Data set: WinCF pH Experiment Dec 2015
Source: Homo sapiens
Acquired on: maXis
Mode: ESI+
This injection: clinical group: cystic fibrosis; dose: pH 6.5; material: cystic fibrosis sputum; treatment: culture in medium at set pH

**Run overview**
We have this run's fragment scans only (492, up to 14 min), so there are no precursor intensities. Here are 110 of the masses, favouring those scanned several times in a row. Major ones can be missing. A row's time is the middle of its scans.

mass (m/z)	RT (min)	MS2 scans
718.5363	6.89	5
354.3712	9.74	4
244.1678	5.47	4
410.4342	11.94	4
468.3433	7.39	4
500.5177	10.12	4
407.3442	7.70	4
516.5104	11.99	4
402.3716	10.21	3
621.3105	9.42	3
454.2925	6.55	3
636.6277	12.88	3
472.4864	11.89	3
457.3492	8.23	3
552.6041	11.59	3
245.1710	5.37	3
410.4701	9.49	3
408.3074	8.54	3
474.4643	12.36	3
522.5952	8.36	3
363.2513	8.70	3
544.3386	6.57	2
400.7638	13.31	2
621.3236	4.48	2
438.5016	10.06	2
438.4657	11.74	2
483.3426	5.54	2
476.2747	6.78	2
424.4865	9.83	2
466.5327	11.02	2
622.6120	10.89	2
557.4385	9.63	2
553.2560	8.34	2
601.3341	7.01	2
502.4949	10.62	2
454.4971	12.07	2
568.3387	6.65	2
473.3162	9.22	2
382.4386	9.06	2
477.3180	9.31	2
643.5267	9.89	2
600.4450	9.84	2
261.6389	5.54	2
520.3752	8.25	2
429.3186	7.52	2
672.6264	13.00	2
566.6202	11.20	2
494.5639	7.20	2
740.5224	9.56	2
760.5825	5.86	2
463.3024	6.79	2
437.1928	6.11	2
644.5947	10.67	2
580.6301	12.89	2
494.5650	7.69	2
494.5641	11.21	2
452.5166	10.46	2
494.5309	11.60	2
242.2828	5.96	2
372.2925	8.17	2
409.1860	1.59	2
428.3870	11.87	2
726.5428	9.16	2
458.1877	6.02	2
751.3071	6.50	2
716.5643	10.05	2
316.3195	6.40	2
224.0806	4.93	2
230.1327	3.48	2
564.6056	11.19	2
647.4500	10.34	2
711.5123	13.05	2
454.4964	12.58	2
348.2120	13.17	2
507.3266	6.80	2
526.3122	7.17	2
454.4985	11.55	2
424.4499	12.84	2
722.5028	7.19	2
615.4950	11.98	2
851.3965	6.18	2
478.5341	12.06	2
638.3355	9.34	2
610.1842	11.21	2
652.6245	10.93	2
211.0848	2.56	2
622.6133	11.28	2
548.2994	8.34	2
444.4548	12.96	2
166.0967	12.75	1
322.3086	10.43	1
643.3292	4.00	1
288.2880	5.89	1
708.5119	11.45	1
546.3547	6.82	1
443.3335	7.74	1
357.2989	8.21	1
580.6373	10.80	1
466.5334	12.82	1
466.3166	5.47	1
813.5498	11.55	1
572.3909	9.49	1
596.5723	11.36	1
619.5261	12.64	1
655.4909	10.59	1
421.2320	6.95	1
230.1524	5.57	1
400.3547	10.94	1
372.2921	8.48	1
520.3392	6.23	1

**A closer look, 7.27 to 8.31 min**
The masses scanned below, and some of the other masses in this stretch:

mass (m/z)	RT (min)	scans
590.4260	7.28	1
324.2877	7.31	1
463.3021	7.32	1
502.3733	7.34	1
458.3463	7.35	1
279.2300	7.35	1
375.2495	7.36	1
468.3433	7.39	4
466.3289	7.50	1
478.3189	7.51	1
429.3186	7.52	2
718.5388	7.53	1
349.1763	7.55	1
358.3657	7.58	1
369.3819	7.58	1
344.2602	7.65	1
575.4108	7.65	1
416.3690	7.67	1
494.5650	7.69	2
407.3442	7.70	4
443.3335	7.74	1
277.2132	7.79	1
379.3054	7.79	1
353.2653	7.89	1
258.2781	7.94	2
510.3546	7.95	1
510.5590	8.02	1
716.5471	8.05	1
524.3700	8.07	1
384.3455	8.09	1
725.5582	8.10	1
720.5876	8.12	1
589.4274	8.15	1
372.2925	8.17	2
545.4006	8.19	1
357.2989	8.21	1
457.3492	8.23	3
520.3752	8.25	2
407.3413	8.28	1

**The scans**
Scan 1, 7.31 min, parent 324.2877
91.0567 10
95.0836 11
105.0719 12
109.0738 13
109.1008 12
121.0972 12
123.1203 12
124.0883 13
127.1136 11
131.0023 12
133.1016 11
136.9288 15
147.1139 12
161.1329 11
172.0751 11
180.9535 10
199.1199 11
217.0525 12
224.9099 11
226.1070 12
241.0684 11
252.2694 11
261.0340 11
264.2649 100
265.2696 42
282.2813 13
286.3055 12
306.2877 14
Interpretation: The ion is C20H38NO2+. Much of the strong signal is not assigned to this ion.

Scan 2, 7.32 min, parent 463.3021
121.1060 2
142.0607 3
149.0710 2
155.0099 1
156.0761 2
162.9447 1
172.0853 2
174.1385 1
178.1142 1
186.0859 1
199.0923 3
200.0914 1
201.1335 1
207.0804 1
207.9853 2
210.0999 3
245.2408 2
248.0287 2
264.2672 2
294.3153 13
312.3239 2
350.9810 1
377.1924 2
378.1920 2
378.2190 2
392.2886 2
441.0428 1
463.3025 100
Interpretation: Tentative composition C25H44NaO6+. Another ion of the same compound would help confirm this.

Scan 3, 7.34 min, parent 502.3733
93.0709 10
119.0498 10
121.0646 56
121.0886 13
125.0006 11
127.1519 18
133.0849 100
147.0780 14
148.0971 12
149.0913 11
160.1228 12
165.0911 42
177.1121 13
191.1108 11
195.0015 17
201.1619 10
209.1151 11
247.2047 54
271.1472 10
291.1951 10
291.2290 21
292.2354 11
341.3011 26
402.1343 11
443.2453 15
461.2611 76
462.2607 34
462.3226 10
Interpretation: Tentative composition C27H52NO7+.

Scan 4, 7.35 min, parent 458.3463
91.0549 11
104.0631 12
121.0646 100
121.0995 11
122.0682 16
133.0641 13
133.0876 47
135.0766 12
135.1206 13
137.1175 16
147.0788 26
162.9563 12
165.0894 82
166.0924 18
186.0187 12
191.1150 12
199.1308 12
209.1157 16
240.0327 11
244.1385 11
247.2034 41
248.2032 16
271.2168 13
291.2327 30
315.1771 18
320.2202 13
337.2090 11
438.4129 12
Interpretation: Tentative composition C25H48NO6+.
Peak formulas, by exact mass:
315.1771 C16H27O6+
247.2034 C17H27O+
209.1157 C12H17O3+
199.1308 C11H19O3+
165.0894 C10H13O2+
147.0788 C10H11O+
133.0641 C9H9O+
121.0646 C8H9O+
91.0549 C7H7+

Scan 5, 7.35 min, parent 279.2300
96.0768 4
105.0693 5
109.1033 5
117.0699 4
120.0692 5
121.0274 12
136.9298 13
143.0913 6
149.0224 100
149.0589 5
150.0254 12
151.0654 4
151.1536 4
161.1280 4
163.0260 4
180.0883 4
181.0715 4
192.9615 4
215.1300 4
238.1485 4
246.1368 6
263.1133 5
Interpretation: Tentative composition C18H31O2+. Much of the strong signal is not assigned to this ion.

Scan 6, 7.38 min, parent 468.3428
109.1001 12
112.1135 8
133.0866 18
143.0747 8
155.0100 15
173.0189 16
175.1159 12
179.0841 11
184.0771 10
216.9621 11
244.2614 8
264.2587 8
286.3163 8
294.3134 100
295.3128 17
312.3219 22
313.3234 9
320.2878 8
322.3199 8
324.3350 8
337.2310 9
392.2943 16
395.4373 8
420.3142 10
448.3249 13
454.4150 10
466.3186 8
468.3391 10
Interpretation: Tentative composition C23H51NO6P+. A better scan would help confirm this.

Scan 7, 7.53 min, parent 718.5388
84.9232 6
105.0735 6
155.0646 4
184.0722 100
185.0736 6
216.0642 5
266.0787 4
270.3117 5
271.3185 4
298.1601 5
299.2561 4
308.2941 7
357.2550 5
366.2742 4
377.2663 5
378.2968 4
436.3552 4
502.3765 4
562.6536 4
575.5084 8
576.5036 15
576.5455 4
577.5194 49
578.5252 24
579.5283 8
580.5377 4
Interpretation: Tentative composition C39H77NO8P+.
Peak formulas, by exact mass:
577.5194 C37H69O4+
436.3552 C23H51NO4P+
377.2663 C23H37O4+
366.2742 C18H41NO4P+
308.2941 C20H38NO+
299.2561 C18H35O3+
216.0642 C12H10NO3+
184.0722 C5H15NO4P+

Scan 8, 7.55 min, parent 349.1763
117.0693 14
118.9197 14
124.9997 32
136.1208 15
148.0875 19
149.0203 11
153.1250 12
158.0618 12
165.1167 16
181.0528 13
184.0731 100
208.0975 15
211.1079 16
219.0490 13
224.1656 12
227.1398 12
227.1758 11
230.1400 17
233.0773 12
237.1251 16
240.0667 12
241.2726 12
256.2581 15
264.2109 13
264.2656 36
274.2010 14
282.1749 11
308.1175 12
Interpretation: By mass alone: 117.0693 C9H9+. Formula: undetermined. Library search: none.

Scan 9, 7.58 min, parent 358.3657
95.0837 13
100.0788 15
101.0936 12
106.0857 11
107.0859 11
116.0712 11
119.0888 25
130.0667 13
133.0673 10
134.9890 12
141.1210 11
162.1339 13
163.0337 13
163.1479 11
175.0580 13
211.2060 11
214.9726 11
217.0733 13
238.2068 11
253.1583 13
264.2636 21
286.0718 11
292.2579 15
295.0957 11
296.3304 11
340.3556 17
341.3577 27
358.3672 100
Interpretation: Tentative composition C22H48NO2+. Much of the strong signal is not assigned to this ion.

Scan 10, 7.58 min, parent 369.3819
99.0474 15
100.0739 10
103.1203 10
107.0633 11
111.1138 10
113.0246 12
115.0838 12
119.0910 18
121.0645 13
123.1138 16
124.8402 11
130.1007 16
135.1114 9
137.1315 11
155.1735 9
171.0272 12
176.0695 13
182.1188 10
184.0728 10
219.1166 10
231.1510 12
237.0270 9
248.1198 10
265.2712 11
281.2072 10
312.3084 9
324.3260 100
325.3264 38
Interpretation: Likely formula C23H48N2O ([M+H]+, ion C23H49N2O+). Much of the strong signal is not assigned to this ion.

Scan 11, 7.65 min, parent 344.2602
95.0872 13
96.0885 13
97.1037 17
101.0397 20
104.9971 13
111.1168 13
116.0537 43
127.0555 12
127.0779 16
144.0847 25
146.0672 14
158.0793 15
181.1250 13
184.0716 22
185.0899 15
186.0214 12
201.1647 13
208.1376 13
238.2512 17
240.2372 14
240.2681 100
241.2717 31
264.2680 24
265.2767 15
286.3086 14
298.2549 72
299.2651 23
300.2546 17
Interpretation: Precursor loses CH2O2 to 298.2549. By mass alone: 111.1168 C8H15+. Formula: undetermined. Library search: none.

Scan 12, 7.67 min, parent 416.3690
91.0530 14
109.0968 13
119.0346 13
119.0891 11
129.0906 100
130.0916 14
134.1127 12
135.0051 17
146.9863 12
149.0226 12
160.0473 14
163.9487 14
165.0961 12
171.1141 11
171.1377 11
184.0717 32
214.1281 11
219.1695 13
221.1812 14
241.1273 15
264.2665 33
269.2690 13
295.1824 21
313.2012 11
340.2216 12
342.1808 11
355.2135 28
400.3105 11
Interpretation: Formula: undetermined. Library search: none.

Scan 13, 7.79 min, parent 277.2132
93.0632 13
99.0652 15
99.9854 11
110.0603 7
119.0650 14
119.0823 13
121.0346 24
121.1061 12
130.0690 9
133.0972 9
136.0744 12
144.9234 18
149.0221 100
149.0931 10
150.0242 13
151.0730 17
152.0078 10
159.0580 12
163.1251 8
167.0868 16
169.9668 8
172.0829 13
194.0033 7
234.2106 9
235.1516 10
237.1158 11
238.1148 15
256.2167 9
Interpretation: By mass alone: 99.0652 C3H7N4+. Formula: undetermined. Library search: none.

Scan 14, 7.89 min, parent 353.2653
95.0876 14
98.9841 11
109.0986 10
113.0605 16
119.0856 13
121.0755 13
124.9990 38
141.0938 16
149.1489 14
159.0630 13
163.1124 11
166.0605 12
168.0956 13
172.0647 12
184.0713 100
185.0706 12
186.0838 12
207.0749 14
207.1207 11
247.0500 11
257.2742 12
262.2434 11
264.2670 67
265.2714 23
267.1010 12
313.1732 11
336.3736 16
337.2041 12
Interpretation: By mass alone: 121.0755 C7H9N2+, 119.0856 C9H11+. Formula: undetermined. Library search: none.

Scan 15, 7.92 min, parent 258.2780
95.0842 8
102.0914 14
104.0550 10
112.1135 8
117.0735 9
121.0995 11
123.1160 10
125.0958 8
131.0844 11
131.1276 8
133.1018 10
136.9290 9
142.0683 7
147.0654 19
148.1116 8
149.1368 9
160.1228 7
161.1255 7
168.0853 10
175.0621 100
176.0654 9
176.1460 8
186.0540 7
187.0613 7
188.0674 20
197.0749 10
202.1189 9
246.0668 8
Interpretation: By mass alone: 102.0914 C5H12NO+. Formula: undetermined. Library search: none.

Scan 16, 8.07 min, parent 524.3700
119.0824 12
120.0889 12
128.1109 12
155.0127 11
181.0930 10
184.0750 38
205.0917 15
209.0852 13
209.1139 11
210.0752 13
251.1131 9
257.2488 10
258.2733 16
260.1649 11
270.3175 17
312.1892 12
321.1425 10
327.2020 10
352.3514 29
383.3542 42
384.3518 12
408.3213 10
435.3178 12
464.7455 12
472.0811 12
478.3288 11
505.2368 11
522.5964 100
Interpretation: Tentative composition C26H55NO7P+.

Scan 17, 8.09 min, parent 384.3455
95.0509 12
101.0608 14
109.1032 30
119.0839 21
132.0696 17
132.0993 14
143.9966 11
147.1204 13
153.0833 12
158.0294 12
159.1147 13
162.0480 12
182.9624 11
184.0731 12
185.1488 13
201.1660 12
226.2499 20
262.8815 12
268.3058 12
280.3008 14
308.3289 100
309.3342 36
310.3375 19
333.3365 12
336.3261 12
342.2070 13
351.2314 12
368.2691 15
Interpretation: Tentative composition C23H46NO3+. Much of the strong signal is not assigned to this ion.

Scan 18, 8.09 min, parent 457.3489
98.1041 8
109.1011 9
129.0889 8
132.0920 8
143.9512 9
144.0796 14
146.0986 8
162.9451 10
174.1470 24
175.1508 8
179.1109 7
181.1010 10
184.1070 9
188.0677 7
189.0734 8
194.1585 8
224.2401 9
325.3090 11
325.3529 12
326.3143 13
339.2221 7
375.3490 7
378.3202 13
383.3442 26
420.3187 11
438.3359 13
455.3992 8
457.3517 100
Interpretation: Precursor loses C5H8O4 to 325.3090. By mass alone: 109.1011 C8H13+. Formula: undetermined. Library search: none.

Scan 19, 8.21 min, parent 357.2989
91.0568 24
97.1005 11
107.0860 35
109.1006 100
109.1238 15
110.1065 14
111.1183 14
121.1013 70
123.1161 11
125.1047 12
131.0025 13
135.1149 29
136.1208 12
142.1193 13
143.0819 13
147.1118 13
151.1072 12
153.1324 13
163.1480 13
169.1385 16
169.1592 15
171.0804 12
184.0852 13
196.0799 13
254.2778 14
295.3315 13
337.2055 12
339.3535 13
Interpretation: The ion is C21H41O4+. Much of the strong signal is not assigned to this ion.

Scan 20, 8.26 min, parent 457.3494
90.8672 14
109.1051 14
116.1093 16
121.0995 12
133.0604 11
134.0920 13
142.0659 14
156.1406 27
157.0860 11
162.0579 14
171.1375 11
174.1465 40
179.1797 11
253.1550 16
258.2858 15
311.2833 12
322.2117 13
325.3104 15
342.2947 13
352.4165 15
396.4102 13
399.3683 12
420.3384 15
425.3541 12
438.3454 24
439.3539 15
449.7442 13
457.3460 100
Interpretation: Precursor loses C5H8O4 to 325.3104. By mass alone: 157.0860 C8H13O3+. Formula: undetermined. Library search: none.

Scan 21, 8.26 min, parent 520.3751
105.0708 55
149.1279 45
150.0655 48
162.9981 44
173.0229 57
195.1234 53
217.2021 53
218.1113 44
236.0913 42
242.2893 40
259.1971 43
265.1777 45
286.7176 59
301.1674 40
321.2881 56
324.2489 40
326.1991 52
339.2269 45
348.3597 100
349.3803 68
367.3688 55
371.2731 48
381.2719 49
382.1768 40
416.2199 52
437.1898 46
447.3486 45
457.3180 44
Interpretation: Tentative composition C27H55NO6P+. A better scan would help confirm this.

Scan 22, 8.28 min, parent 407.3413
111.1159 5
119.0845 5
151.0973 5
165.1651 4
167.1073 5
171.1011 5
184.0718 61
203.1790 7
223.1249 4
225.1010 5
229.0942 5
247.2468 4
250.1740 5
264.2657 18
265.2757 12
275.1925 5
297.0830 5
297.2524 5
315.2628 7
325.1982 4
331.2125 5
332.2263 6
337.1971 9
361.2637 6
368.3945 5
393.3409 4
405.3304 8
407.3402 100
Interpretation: By mass alone: 119.0845 C9H11+, 111.1159 C8H15+. Formula: undetermined. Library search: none.

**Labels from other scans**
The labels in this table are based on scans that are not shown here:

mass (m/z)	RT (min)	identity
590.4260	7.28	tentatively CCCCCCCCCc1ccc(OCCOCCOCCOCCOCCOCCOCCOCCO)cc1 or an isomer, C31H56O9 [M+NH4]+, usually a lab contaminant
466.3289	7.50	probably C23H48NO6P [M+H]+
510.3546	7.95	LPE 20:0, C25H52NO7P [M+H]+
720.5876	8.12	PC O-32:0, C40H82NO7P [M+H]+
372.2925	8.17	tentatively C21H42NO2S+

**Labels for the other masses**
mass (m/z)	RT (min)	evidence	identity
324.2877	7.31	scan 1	probably C20H38NO2+ (the spectrum may be mixed)
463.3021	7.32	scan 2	tentatively C25H44NaO6+, in a PEG-type series, so probably a contaminant
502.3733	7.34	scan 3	tentatively C27H52NO7+
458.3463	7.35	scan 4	tentatively C25H48NO6+
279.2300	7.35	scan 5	tentatively C18H31O2+ (the spectrum may be mixed)
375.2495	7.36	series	likely an ethoxylated polymer, one of a series 44.026 Da apart in neutral mass
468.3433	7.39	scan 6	tentatively C23H51NO6P+
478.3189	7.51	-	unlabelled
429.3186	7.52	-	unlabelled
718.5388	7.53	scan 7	tentatively C39H77NO8P+
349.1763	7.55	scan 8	unlabelled
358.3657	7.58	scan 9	tentatively C22H48NO2+ (the spectrum may be mixed)
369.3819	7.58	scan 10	probably C23H48N2O [M+H]+ (the spectrum may be mixed)
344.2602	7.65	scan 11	unlabelled
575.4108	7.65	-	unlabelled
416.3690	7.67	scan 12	unlabelled
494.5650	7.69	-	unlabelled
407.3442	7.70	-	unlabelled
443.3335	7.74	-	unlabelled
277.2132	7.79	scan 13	unlabelled
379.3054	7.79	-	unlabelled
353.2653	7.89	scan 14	unlabelled
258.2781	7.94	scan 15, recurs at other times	unlabelled (perhaps background, or a peak's tail)
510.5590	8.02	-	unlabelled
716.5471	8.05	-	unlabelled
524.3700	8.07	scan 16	tentatively C26H55NO7P+
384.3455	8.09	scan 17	tentatively C23H46NO3+ (the spectrum may be mixed)
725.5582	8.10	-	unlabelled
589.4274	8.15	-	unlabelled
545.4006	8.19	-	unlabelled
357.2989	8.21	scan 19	probably C21H41O4+ (the spectrum may be mixed)
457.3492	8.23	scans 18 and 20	unlabelled
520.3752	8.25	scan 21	tentatively C27H55NO6P+
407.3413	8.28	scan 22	unlabelled